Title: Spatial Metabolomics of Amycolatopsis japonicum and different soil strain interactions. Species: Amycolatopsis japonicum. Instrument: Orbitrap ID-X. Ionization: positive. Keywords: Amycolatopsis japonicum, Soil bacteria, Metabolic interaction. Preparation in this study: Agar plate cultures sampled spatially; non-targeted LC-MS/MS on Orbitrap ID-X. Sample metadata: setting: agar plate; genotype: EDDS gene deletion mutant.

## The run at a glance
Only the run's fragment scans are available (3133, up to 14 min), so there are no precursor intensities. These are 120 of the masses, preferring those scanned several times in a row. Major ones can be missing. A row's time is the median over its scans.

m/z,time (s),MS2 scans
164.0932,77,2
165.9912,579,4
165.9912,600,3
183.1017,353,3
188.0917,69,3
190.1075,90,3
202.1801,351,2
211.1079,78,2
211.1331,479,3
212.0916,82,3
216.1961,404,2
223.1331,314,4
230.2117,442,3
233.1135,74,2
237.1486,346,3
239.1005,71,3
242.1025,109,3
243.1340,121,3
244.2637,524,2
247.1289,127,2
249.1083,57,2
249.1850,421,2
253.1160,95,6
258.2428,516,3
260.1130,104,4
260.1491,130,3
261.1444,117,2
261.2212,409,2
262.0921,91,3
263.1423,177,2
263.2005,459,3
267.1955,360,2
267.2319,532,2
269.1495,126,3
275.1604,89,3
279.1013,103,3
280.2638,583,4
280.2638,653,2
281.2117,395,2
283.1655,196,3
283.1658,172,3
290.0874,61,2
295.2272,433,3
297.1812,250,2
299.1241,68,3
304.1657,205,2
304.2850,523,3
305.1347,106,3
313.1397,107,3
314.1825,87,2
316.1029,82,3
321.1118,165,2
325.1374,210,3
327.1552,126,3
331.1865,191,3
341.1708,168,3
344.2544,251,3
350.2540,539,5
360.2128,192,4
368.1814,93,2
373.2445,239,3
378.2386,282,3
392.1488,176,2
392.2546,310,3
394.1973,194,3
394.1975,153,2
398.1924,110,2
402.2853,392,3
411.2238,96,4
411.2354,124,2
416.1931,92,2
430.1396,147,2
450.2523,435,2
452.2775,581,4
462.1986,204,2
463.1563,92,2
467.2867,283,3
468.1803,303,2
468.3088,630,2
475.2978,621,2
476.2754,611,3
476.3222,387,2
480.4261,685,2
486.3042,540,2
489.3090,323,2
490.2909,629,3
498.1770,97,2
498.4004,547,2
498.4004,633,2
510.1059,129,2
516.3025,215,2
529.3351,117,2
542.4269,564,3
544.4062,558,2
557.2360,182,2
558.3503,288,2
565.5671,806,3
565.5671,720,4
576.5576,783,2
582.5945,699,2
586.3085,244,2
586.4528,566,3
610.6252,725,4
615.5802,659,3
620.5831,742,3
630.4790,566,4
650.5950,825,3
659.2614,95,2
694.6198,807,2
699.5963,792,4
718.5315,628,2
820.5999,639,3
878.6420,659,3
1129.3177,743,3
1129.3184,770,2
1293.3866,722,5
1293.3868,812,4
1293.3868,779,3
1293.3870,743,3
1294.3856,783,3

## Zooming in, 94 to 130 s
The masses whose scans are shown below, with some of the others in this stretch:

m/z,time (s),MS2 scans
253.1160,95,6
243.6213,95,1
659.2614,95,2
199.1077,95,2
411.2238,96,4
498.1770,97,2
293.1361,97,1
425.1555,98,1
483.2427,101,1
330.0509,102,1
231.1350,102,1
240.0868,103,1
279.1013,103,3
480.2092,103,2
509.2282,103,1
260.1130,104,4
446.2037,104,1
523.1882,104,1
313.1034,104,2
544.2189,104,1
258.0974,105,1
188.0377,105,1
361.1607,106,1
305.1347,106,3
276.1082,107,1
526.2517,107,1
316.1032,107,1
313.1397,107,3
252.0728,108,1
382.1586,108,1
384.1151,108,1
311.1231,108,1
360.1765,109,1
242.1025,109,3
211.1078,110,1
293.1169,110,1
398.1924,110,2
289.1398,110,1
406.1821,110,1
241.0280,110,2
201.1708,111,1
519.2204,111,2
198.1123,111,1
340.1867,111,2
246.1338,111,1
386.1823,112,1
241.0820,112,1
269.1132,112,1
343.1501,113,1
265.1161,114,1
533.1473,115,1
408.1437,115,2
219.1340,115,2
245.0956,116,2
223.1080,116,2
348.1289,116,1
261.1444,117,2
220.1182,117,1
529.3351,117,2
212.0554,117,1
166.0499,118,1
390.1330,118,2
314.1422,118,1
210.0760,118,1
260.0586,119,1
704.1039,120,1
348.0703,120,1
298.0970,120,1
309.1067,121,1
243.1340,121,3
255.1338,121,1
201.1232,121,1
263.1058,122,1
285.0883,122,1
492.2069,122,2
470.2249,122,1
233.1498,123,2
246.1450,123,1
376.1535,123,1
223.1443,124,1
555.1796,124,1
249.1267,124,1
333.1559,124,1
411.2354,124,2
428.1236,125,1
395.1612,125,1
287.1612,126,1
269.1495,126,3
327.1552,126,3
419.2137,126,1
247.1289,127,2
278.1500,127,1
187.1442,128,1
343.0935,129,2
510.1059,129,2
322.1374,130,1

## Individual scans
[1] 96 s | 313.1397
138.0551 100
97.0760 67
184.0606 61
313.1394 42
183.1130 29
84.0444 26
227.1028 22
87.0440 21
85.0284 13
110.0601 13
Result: Composition C14H21N2O6+; not identified further.
Peaks:
  84.0444 C4H6NO+
  85.0284 C4H5O2+
  87.0440 C4H7O2+
  97.0760 C5H9N2+
  110.0601 C6H8NO+
  138.0551 C7H8NO2+
  183.1130 C9H15N2O2+
  184.0606 C8H10NO4+
  227.1028 C10H15N2O4+ (loss of C4H6O2)
  313.1394 precursor

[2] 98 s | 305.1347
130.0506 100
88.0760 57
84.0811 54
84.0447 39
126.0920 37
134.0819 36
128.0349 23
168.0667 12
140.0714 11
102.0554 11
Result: C12H21N2O7+; most likely C12H20N2O7 as [M+H]+. No structure assigned. Class: Carboxylic acids and derivatives.
Peaks:
  84.0447 C4H6NO+
  84.0811 C5H10N+
  88.0760 C4H10NO+
  102.0554 C4H8NO2+
  126.0920 C7H12NO+
  128.0349 C5H6NO3+
  130.0506 C5H8NO3+
  134.0819 C5H12NO3+
  140.0714 C7H10NO2+

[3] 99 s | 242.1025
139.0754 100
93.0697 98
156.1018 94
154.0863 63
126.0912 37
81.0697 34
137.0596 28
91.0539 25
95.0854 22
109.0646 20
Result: Composition C11H16NO5+; not identified further.
Peaks:
  81.0697 C6H9+
  91.0539 C7H7+
  93.0697 C7H9+
  95.0854 C7H11+
  109.0646 C7H9O+
  126.0912 C7H12NO+
  137.0596 C8H9O2+
  139.0754 C8H11O2+
  154.0863 C8H12NO2+ (loss of C3H4O3)
  156.1018 C8H14NO2+ (loss of C3H2O3)

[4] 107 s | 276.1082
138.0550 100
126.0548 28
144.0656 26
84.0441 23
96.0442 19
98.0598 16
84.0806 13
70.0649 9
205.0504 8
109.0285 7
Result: Composition C11H18NO7+; not identified further. Class: Organooxygen compounds.
Peaks:
  70.0649 C4H8N+
  84.0441 C4H6NO+
  84.0806 C5H10N+
  96.0442 C5H6NO+
  98.0598 C5H8NO+
  109.0285 C6H5O2+
  126.0548 C6H8NO2+
  138.0550 C7H8NO2+
  144.0656 C6H10NO3+

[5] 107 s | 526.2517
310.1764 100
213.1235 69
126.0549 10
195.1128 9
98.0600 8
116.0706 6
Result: C23H36N5O9+; most likely C23H35N5O9 as [M+H]+. No structure assigned. Class: Polypeptides.
Peaks:
  98.0600 C5H8NO+
  116.0706 C5H10NO2+
  126.0549 C6H8NO2+
  195.1128 C10H15N2O2+
  213.1235 C10H17N2O3+
  310.1764 C15H24N3O4+
Possible structures for C23H35N5O9 [M+H]+ (probability):
  0.07 CC(O)C(NC(=O)C(N)CC(=O)O)C(=O)N1CCCC1C(=O)N1CCCC1C(=O)N1CCCC1C(=O)O (in silico)
  0.03 NC(CCC(=O)O)C(=O)NC(CO)C(=O)N1CCCC1C(=O)N1CCCC1C(=O)N1CCCC1C(=O)O
  0.03 NC(CO)C(=O)NC(CCC(=O)O)C(=O)N1CCCC1C(=O)N1CCCC1C(=O)N1CCCC1C(=O)O (in silico)
  0.87 none of these

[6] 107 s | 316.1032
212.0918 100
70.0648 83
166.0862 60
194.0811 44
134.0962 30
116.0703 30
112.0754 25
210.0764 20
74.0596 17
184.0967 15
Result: Best ion formula, uncertain: C13H18NO8+.
Peaks:
  70.0648 C4H8N+
  74.0596 C3H8NO+
  112.0754 C6H10NO+
  116.0703 C5H10NO2+
  134.0962 C9H12N+
  166.0862 C9H12NO2+
  184.0967 C9H14NO3+
  194.0811 C10H12NO3+
  210.0764 C10H12NO4+
  212.0918 C10H14NO4+

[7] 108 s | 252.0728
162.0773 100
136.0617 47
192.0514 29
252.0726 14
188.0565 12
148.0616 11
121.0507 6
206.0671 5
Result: Composition C9H10N5O4+; not identified further. Class: Carboxylic acids and derivatives.
Peaks:
  121.0507 C5H5N4+
  136.0617 C5H6N5+
  148.0616 C6H6N5+
  162.0773 C7H8N5+ (loss of C2H2O4)
  188.0565 C8H6N5O+ (loss of CH2O2 + H2O)
  192.0514 C7H6N5O2+ (loss of C2H4O2)
  206.0671 C8H8N5O2+ (loss of CH2O2)
  252.0726 precursor

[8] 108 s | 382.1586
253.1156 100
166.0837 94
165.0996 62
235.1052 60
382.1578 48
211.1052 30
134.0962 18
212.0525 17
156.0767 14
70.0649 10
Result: C15H25N3NaO7+; most likely C15H25N3O7 as [M+Na]+. No structure assigned. Class: Carboxylic acids and derivatives.
Peaks:
  70.0649 C4H8N+
  134.0962 C9H12N+
  156.0767 C6H10N3O2+
  165.0996 C7H14N2NaO+
  166.0837 C7H13NNaO2+
  211.1052 C8H16N2NaO3+
  212.0525 C7H11NNaO5+
  235.1052 C10H16N2NaO3+
  253.1156 C10H18N2NaO4+
  382.1578 precursor
Possible structures for C15H25N3O7 [M+Na]+ (probability):
  0.15 CC(=O)NCCCCC(NC(C)=O)C(=O)NC(CCC(=O)O)C(=O)O (in silico)
  0.85 none of these

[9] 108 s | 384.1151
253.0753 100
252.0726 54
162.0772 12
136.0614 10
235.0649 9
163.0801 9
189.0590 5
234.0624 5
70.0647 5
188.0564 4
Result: Likely S-N6-succinyladenosine, O=C(O)CC(Nc1ncnc2c1ncn2C1OC(CO)C(O)C1O)C(=O)O (C14H17N5O8, [M+H]+). Much of the strong signal is not assigned to this ion.

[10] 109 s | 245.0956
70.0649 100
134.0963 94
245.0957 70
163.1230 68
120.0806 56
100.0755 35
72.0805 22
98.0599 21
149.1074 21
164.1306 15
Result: Best ion formula, uncertain: C10H17N2O3S+.
Peaks:
  70.0649 C4H8N+
  72.0805 C4H10N+
  98.0599 C5H8NO+
  100.0755 C5H10NO+
  120.0806 C8H10N+
  134.0963 C9H12N+
  149.1074 C9H13N2+ (loss of CH4O3S)
  163.1230 C10H15N2+ (loss of H2O3S)
  164.1306 C10H16N2+•
  245.0957 precursor

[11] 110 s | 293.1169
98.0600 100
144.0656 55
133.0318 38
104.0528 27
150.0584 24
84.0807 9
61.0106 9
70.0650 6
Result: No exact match. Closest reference: gamma-Glutamylmethionine, CSCCC(N=C(O)CCC(N)C(=O)O)C(=O)O ([M+H]+ 279.1009), shifted by +14.0157 (+CH2). (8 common, 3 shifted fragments) Formula C11H20N2O5S, [M+H]+. Reads as one more CH2 (methylated form or homolog). Treat the relationship as a lead only.
Peaks:
  61.0106 C2H5S+
  70.0650 C4H8N+
  98.0600 C5H8NO+
  104.0528 C4H10NS+
  133.0318 C5H9O2S+
  144.0656 C6H10NO3+
  150.0584 C5H12NO2S+

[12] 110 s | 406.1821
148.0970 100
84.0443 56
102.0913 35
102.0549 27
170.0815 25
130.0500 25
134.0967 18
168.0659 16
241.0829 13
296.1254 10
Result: C16H28N3O9+; most likely C16H27N3O9 as [M+H]+. No structure assigned.
Peaks:
  84.0443 C4H6NO+
  102.0549 C4H8NO2+
  102.0913 C5H12NO+
  130.0500 C5H8NO3+
  134.0967 C9H12N+
  148.0970 C6H14NO3+
  168.0659 C8H10NO3+
  170.0815 C8H12NO3+

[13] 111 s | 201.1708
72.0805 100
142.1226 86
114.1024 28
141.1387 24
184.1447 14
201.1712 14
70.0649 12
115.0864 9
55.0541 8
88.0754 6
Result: C9H21N4O+; most likely C9H20N4O as [M+H]+. No structure assigned. Class: Carboxylic acids and derivatives.
Peaks:
  55.0541 C4H7+
  70.0649 C4H8N+
  72.0805 C4H10N+
  88.0754 C4H10NO+
  114.1024 C5H12N3+ (loss of C4H9NO)
  115.0864 C5H11N2O+ (loss of C4H10N2)
  141.1387 C8H17N2+ (loss of CH4N2O)
  142.1226 C8H16NO+ (loss of CH5N3)
  184.1447 C9H18N3O+ (loss of NH3)
  201.1712 precursor

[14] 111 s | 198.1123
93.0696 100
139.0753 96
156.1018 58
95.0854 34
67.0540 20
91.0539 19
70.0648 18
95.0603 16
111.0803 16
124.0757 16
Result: Composition C10H16NO3+; not identified further.
Peaks:
  67.0540 C5H7+
  70.0648 C4H8N+
  91.0539 C7H7+
  93.0696 C7H9+
  95.0854 C7H11+
  111.0803 C7H11O+ (loss of C3H5NO2)
  124.0757 C7H10NO+ (loss of C3H6O2)
  139.0753 C8H11O2+ (loss of C2H5NO)
  156.1018 C8H14NO2+ (loss of C2H2O)

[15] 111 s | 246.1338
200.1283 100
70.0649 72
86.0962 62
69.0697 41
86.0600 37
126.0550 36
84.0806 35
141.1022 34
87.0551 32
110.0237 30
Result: C11H20NO5+; most likely C11H19NO5 as [M+H]+. No structure assigned.
Peaks:
  69.0697 C5H9+
  70.0649 C4H8N+
  84.0806 C5H10N+
  86.0600 C4H8NO+
  86.0962 C5H12N+
  110.0237 C5H4NO2+
  126.0550 C6H8NO2+
  200.1283 C10H18NO3+ (loss of CH2O2)
Possible structures for C11H19NO5 [M+H]+ (probability):
  0.07 2-(4-carboxybutanoylamino)-3-methylpentanoic acid, CCC(C)C(NC(=O)CCCC(=O)O)C(=O)O
  0.05 2-(4-carboxybutanoylamino)-4-methylpentanoic acid, CC(C)CC(NC(=O)CCCC(=O)O)C(=O)O
  0.88 none of these

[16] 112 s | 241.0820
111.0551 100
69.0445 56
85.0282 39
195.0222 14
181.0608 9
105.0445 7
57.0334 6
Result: Composition C10H13N2O5+; not identified further. May be an in-source fragment.
Peaks:
  57.0334 C3H5O+
  69.0445 C3H5N2+
  85.0282 C4H5O2+
  105.0445 C6H5N2+
  111.0551 C5H7N2O+
  181.0608 C8H9N2O3+ (loss of C2H4O2)

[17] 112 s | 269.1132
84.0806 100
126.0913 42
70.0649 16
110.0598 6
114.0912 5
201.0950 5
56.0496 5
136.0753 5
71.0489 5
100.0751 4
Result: C12H17N2O5+; most likely C12H16N2O5 as [M+H]+. No structure assigned.
Peaks:
  56.0496 C3H6N+
  70.0649 C4H8N+
  71.0489 C4H7O+
  84.0806 C5H10N+
  100.0751 C5H10NO+
  110.0598 C6H8NO+
  114.0912 C6H12NO+
  126.0913 C7H12NO+
  136.0753 C8H10NO+

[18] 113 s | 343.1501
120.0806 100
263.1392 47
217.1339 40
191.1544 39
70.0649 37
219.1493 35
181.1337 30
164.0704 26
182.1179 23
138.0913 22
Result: Best ion formula, uncertain: C15H23N2O7+.
Peaks:
  70.0649 C4H8N+
  120.0806 C8H10N+
  138.0913 C8H12NO+
  164.0704 C9H10NO2+
  181.1337 C10H17N2O+
  182.1179 C10H16NO2+
  191.1544 C12H19N2+
  217.1339 C13H17N2O+
  219.1493 C13H19N2O+
  263.1392 C14H19N2O3+ (loss of CH4O4)

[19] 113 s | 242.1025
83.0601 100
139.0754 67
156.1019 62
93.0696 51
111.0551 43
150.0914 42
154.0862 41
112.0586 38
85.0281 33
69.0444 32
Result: Composition C11H16NO5+; not identified further.
Peaks:
  85.0281 C4H5O2+
  93.0696 C7H9+
  139.0754 C8H11O2+
  150.0914 C9H12NO+ (loss of C2H4O4)
  154.0862 C8H12NO2+ (loss of C3H4O3)
  156.1019 C8H14NO2+ (loss of C3H2O3)

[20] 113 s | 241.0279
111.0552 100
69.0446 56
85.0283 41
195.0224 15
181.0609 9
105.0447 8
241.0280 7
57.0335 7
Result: Best ion formula, uncertain: C9H9N2O4S+.
Peaks:
  57.0335 C3H5O+
  69.0446 C3H5N2+
  85.0283 C4H5O2+
  105.0447 C6H5N2+
  111.0552 C5H7N2O+
  181.0609 C8H9N2O3+ (loss of COS)
  195.0224 C8H7N2O2S+ (loss of CH2O2)
  241.0280 precursor

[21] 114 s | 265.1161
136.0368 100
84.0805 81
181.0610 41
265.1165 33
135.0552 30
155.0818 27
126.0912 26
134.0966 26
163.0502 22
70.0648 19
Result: Composition C11H18N2NaO4+; not identified further. This ion alone may not settle the call.
Peaks:
  70.0648 C4H8N+
  84.0805 C5H10N+
  126.0912 C7H12NO+
  134.0966 C9H12N+
  135.0552 C7H7N2O+
  136.0368 C5H7NNaO2+
  155.0818 C7H11N2O2+
  163.0502 C8H7N2O2+
  181.0610 C8H9N2O3+
  265.1165 precursor

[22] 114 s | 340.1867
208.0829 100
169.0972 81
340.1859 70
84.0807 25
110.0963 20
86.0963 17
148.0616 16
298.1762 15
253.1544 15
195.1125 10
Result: Composition C16H26N3O5+; not identified further. Class: Carboxylic acids and derivatives.
Peaks:
  84.0807 C5H10N+
  86.0963 C5H12N+
  110.0963 C7H12N+
  169.0972 C8H13N2O2+
  195.1125 C10H15N2O2+
  253.1544 C13H21N2O3+ (loss of C3H5NO2)
  298.1762 C14H24N3O4+ (loss of C2H2O)
  340.1859 precursor

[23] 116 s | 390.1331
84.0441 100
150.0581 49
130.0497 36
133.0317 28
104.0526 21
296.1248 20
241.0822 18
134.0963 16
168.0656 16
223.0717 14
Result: Composition C15H24N3O7S+; not identified further. Class: Carboxylic acids and derivatives.
Peaks:
  84.0441 C4H6NO+
  104.0526 C4H10NS+
  130.0497 C5H8NO3+
  133.0317 C5H9O2S+
  134.0963 C9H12N+
  150.0581 C5H12NO2S+
  168.0656 C8H10NO3+
  223.0717 C10H11N2O4+
  241.0822 C10H13N2O5+

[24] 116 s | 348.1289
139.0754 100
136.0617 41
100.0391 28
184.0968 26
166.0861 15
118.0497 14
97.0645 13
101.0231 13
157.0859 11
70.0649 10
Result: Tentatively O=C(O)CCC(=O)NC(CCC(=O)O)(CCC(=O)O)CCC(=O)O or a related isomer (C14H21NO9, [M+H]+).
Peaks:
  70.0649 C4H8N+
  97.0645 C6H9O+
  100.0391 C4H6NO2+
  101.0231 C4H5O3+
  118.0497 C4H8NO3+
  139.0754 C8H11O2+
  157.0859 C8H13O3+
  166.0861 C9H12NO2+
  184.0968 C9H14NO3+
Possible structures for C14H21NO9 [M+H]+ (probability):
  0.21 O=C(O)CCC(=O)NC(CCC(=O)O)(CCC(=O)O)CCC(=O)O
  0.79 none of these

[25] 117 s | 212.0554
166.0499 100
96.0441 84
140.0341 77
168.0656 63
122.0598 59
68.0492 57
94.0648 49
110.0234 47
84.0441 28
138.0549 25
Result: Composition C9H10NO5+; not identified further.
Peaks:
  68.0492 C4H6N+
  84.0441 C4H6NO+
  94.0648 C6H8N+
  96.0441 C5H6NO+
  110.0234 C5H4NO2+
  122.0598 C7H8NO+ (loss of C2H2O4)
  138.0549 C7H8NO2+ (loss of C2H2O3)
  140.0341 C6H6NO3+ (loss of C3H4O2)
  166.0499 C8H8NO3+ (loss of CH2O2)
  168.0656 C8H10NO3+ (loss of CO2)

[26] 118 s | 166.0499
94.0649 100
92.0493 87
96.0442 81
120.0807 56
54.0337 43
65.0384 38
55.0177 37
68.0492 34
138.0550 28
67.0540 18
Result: Composition C8H8NO3+; not identified further.
Peaks:
  54.0337 C3H4N+
  55.0177 C3H3O+
  65.0384 C5H5+
  67.0540 C5H7+ (loss of C3HNO3)
  68.0492 C4H6N+ (loss of C4H2O3)
  92.0493 C6H6N+ (loss of C2H2O3)
  94.0649 C6H8N+ (loss of C2O3)
  96.0442 C5H6NO+ (loss of C3H2O2)
  138.0550 C7H8NO2+ (loss of CO)

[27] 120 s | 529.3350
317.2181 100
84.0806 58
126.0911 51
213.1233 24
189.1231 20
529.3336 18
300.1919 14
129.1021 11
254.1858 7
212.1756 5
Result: C24H45N6O7+; most likely C24H44N6O7 as [M+H]+. No structure assigned. Class: Carboxylic acids and derivatives.
Peaks:
  84.0806 C5H10N+
  126.0911 C7H12NO+
  129.1021 C6H13N2O+
  189.1231 C8H17N2O3+
  212.1756 C11H22N3O+
  213.1233 C10H17N2O3+
  254.1858 C13H24N3O2+
  300.1919 C14H26N3O4+
  317.2181 C14H29N4O4+
  529.3336 precursor

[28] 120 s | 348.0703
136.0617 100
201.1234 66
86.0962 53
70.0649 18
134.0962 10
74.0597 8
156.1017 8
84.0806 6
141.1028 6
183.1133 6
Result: [M+H]+ of C10H14N5O7P; probably 3'-AMP, Nc1ncnc2c1ncn2C1OC(CO)C(OP(=O)(O)O)C1O or a near isomer. Class: Purine nucleotides.
Peaks:
  70.0649 C4H8N+
  74.0597 C3H8NO+
  84.0806 C5H10N+
  86.0962 C5H12N+
  136.0617 C5H6N5+
  141.1028 C7H13N2O+
  156.1017 C8H14NO2+
  183.1133 C9H15N2O2+

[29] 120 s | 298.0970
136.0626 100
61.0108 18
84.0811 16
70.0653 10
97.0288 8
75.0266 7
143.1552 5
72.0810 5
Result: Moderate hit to 5'-methylthioadenosine, CSCC1OC(n2cnc3c(N)ncnc32)C(O)C1O; C11H15N5O3S as [M+H]+. The formula is firmer than the structure.
Peaks:
  61.0108 C2H5S+
  75.0266 C3H7S+
  97.0288 C5H5O2+

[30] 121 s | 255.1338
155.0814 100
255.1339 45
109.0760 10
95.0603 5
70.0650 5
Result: C12H19N2O4+; most likely C12H18N2O4 as [M+H]+. No structure assigned.
Peaks:
  70.0650 C4H8N+
  95.0603 C5H7N2+
  109.0760 C6H9N2+
  155.0814 C7H11N2O2+
  255.1339 precursor

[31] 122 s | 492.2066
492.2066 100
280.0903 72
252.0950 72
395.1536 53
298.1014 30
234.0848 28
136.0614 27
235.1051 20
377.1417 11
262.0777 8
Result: C20H31N5NaO8+; most likely C20H31N5O8 as [M+Na]+. No structure assigned. Class: Polypeptides.
Peaks:
  136.0614 C5H6N5+
  234.0848 C9H13N3NaO3+
  235.1051 C10H16N2NaO3+
  252.0950 C9H15N3NaO4+
  262.0777 C7H12N5O6+
  280.0903 C10H15N3NaO5+
  298.1014 C10H17N3NaO6+
  377.1417 C15H22N4NaO6+
  395.1536 C15H24N4NaO7+ (loss of C5H7NO)
  492.2066 precursor
Possible structures for C20H31N5O8 [M+Na]+ (probability):
  0.16 CC(=O)NC(CO)C(=O)NC(CCC(N)=O)C(=O)N1CCCC1C(=O)N1CCCC1C(=O)O (in silico)
  0.84 none of these

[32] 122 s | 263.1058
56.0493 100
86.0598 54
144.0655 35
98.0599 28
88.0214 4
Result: Composition C10H19N2O4S+; not identified further. Class: Carboxylic acids and derivatives.
Peaks:
  56.0493 C3H6N+
  86.0598 C4H8NO+
  88.0214 C3H6NS+
  98.0599 C5H8NO+
  144.0655 C6H10NO3+

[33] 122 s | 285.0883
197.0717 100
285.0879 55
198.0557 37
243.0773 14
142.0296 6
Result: [M+Na]+ of C10H18N2O4S; best candidate, uncertain: 2-acetamido-4-(2-acetamidoethylsulfanyl)butanoic acid, CC(=O)NCCSCCC(NC(C)=O)C(=O)O. This ion alone may not settle the call.
Peaks:
  142.0296 C4H9NNaOS+
  197.0717 C7H14N2NaOS+ (loss of C3H4O3)
  198.0557 C7H13NNaO2S+ (loss of C3H5NO2)
  243.0773 C8H16N2NaO3S+ (loss of C2H2O)
  285.0879 precursor

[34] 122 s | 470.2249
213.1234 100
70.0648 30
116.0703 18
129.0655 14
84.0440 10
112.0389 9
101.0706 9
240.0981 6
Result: Elutes with scan 31, and together they fit one molecule, C20H31N5O8, as [M+Na]+ there and [M+H]+ here. So this ion is probably C20H32N5O8+.
Peaks:
  70.0648 C4H8N+
  84.0440 C4H6NO+
  101.0706 C4H9N2O+
  112.0389 C5H6NO2+
  116.0703 C5H10NO2+
  129.0655 C5H9N2O2+
  213.1234 C10H17N2O3+
  240.0981 C10H14N3O4+

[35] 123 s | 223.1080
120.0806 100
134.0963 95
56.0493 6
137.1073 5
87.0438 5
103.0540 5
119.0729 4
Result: C11H15N2O3+; most likely C11H14N2O3 as [M+H]+. No structure assigned. Class: Carboxylic acids and derivatives.
Peaks:
  56.0493 C3H6N+
  87.0438 C4H7O2+
  103.0540 C8H7+
  120.0806 C8H10N+
  134.0963 C9H12N+ (loss of C2H3NO3)
  137.1073 C8H13N2+ (loss of C3H2O3)
Possible structures for C11H14N2O3 [M+H]+ (probability):
  0.22 Glycyl-phenylalanine, NCC(=O)NC(Cc1ccccc1)C(=O)O
  0.78 none of these

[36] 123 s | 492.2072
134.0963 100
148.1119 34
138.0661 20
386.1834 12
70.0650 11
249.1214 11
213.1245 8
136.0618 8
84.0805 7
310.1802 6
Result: C20H31N5NaO8+; most likely C20H31N5O8 as [M+Na]+. No structure assigned. Class: Polypeptides. A better scan would help confirm this.
Peaks:
  70.0650 C4H8N+
  84.0805 C5H10N+
  134.0963 C9H12N+
  136.0618 C5H6N5+
  138.0661 C6H8N3O+
  148.1119 C10H14N+
  213.1245 C13H18NaO+
  249.1214 C11H18N2NaO3+
  386.1834 C19H24N5O4+
Possible structures for C20H31N5O8 [M+Na]+ (probability):
  0.15 CC(=O)NC(CO)C(=O)NC(CCC(N)=O)C(=O)N1CCCC1C(=O)N1CCCC1C(=O)O (in silico)
  0.85 none of these

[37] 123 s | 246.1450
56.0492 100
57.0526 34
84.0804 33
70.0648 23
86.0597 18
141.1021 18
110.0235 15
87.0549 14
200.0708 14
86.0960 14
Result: Best ion formula, uncertain: C10H20N3O4+. Class: Carboxylic acids and derivatives.
Peaks:
  56.0492 C3H6N+
  70.0648 C4H8N+
  84.0804 C5H10N+
  86.0597 C4H8NO+
  86.0960 C5H12N+
  87.0549 C3H7N2O+
  110.0235 C5H4NO2+
  141.1021 C7H13N2O+

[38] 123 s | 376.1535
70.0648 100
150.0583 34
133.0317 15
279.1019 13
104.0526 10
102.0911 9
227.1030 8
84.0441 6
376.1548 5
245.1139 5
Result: C15H26N3O6S+; most likely C15H25N3O6S as [M+H]+. No structure assigned. Class: Carboxylic acids and derivatives.
Peaks:
  70.0648 C4H8N+
  84.0441 C4H6NO+
  102.0911 C5H12NO+
  104.0526 C4H10NS+
  133.0317 C5H9O2S+
  150.0583 C5H12NO2S+
  227.1030 C10H15N2O4+
  245.1139 C10H17N2O5+
  376.1548 precursor
Possible structures for C15H25N3O6S [M+H]+ (probability):
  0.21 CSCCC(NC(=O)CCC(NC(=O)C1CCCN1)C(=O)O)C(=O)O (in silico)
  0.79 none of these

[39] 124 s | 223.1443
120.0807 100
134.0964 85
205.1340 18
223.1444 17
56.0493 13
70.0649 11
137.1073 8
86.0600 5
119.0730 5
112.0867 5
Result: Composition C12H19N2O2+; not identified further.
Peaks:
  56.0493 C3H6N+
  70.0649 C4H8N+
  86.0600 C4H8NO+
  120.0807 C8H10N+
  134.0964 C9H12N+ (loss of C3H7NO2)
  137.1073 C8H13N2+ (loss of C4H6O2)
  205.1340 C12H17N2O+ (loss of H2O)
  223.1444 precursor

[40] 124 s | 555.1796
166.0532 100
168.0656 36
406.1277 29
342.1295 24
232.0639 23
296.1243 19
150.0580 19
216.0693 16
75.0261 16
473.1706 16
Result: C20H35N4O10S2+; most likely C20H34N4O10S2 as [M+H]+. No structure assigned. Class: Carboxylic acids and derivatives.
Peaks:
  75.0261 C3H7S+
  150.0580 C5H12NO2S+
  166.0532 C5H12NO3S+
  168.0656 C8H10NO3+
  216.0693 C9H14NO3S+
  232.0639 C9H14NO4S+
  406.1277 C15H24N3O8S+
  473.1706 C19H29N4O8S+

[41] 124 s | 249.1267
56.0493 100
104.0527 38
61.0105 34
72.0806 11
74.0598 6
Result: [M+H]+ of C10H20N2O3S. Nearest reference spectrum met-val, CSCCC(N)C(=O)NC(C(=O)O)C(C)C; the fit is partial, so an isomer is as likely.
Peaks:
  56.0493 C3H6N+
  61.0105 C2H5S+
  72.0806 C4H10N+
  74.0598 C3H8NO+
  104.0527 C4H10NS+

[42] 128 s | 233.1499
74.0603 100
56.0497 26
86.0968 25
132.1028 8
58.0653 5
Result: C10H21N2O4+; most likely C10H20N2O4 as [M+H]+. No structure assigned. Class: Carboxylic acids and derivatives.
Peaks:
  56.0497 C3H6N+
  58.0653 C3H8N+
  74.0603 C3H8NO+
  86.0968 C5H12N+
  132.1028 C6H14NO2+

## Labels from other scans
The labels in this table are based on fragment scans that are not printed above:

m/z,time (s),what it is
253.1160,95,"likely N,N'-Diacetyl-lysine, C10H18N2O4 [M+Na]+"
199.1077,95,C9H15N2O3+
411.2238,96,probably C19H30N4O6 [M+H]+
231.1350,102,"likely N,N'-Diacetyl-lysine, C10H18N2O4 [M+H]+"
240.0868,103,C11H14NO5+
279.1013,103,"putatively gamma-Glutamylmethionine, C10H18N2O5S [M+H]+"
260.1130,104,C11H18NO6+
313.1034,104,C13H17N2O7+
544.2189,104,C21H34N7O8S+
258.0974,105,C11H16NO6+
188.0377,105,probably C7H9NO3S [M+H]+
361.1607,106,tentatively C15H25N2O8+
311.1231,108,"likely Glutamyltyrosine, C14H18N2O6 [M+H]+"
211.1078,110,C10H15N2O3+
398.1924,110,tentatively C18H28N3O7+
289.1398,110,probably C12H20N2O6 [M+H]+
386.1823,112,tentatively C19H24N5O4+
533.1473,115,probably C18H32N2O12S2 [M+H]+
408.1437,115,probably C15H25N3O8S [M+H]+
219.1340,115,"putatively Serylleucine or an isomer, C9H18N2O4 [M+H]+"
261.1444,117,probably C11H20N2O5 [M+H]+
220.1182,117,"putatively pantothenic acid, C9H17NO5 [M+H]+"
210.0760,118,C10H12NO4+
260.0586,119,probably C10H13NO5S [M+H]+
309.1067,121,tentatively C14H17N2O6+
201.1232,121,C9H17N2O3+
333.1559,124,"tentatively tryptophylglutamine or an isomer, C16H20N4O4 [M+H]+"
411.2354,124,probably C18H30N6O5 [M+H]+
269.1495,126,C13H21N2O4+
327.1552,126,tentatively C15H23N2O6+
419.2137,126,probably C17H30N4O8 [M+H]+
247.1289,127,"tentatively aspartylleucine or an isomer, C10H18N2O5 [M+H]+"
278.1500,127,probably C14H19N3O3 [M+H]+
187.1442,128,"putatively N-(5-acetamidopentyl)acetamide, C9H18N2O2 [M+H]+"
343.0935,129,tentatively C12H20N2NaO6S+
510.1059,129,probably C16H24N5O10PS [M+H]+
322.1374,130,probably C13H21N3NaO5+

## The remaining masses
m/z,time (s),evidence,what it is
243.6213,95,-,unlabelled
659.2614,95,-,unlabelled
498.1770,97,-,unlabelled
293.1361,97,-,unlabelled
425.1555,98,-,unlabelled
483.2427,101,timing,"probably [2M+Na]+ of the molecule that gives 231.1350 (likely N,N'-Diacetyl-lysine)"
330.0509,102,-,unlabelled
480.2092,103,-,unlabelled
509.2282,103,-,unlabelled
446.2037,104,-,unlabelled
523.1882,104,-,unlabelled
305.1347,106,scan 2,probably C12H20N2O7 [M+H]+
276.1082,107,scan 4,C11H18NO7+
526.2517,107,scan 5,probably C23H35N5O9 [M+H]+
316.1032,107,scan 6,tentatively C13H18NO8+
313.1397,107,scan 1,C14H21N2O6+
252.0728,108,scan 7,C9H10N5O4+
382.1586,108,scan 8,probably C15H25N3O7 [M+Na]+
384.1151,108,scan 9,"likely S-N6-succinyladenosine, C14H17N5O8 [M+H]+ (the spectrum may be mixed)"
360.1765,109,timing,probably [M+H]+ of the molecule that gives 382.1586 (C15H25N3O7)
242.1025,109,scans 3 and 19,C11H16NO5+
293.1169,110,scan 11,probably C11H20N2O5S [M+H]+
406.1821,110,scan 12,probably C16H27N3O9 [M+H]+
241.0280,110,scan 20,tentatively C9H9N2O4S+
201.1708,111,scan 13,probably C9H20N4O [M+H]+
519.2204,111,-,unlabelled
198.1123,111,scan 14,C10H16NO3+
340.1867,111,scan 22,C16H26N3O5+
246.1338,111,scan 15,probably C11H19NO5 [M+H]+
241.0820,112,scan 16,C10H13N2O5+
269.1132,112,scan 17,probably C12H16N2O5 [M+H]+
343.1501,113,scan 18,tentatively C15H23N2O7+
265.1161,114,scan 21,probably C11H18N2NaO4+
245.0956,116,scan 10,tentatively C10H17N2O3S+
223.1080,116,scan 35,probably C11H14N2O3 [M+H]+
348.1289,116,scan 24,"tentatively O=C(O)CCC(=O)NC(CCC(=O)O)(CCC(=O)O)CCC(=O)O or an isomer, C14H21NO9 [M+H]+"
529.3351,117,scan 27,probably C24H44N6O7 [M+H]+
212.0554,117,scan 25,C9H10NO5+
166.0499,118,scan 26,C8H8NO3+
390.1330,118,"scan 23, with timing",probably [M+H-H2O]+ of the molecule that gives 408.1437 (C15H25N3O8S)
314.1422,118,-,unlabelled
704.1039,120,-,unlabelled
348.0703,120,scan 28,"likely 3'-AMP or an isomer, C10H14N5O7P [M+H]+"
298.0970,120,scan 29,"tentatively 5'-methylthioadenosine or an isomer, C11H15N5O3S [M+H]+"
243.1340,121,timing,probably [M+H-H2O]+ of the molecule that gives 261.1444 (C11H20N2O5)
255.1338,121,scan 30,probably C12H18N2O4 [M+H]+
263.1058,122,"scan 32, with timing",probably [M+H]+ of the molecule that gives 285.0883 (C10H18N2O4S)
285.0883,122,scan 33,"tentatively 2-acetamido-4-(2-acetamidoethylsulfanyl)butanoic acid, C10H18N2O4S [M+Na]+"
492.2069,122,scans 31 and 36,probably C20H31N5O8 [M+Na]+
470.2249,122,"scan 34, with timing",probably [M+H]+ of the molecule that gives 492.2069 (C20H31N5O8)
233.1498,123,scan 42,probably C10H20N2O4 [M+H]+
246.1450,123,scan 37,tentatively C10H20N3O4+
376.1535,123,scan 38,probably C15H25N3O6S [M+H]+
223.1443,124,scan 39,C12H19N2O2+
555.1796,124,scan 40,probably C20H34N4O10S2 [M+H]+
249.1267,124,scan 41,"tentatively met-val or an isomer, C10H20N2O3S [M+H]+"
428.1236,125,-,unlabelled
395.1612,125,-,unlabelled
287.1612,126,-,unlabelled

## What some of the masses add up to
- At 102 s, 2 masses probably come from one molecule, likely N,N'-Diacetyl-lysine (C10H18N2O4): 231.1350 [M+H]+ and 483.2427 [2M+Na]+.
- At 108 s, 2 masses probably come from one molecule, C15H25N3O7: 382.1586 [M+Na]+ and 360.1765 [M+H]+.
- At 115 s, 2 masses probably come from one molecule, C15H25N3O8S: 408.1437 [M+H]+ and 390.1330 [M+H-H2O]+.
- At 117 s, 2 masses probably come from one molecule, C11H20N2O5: 261.1444 [M+H]+ and 243.1340 [M+H-H2O]+.
- At 122 s, 2 masses probably come from one molecule, tentatively 2-acetamido-4-(2-acetamidoethylsulfanyl)butanoic acid (C10H18N2O4S): 285.0883 [M+Na]+ and 263.1058 [M+H]+.
- At 122 s, 2 masses probably come from one molecule, C20H31N5O8: 492.2069 [M+Na]+ and 470.2249 [M+H]+.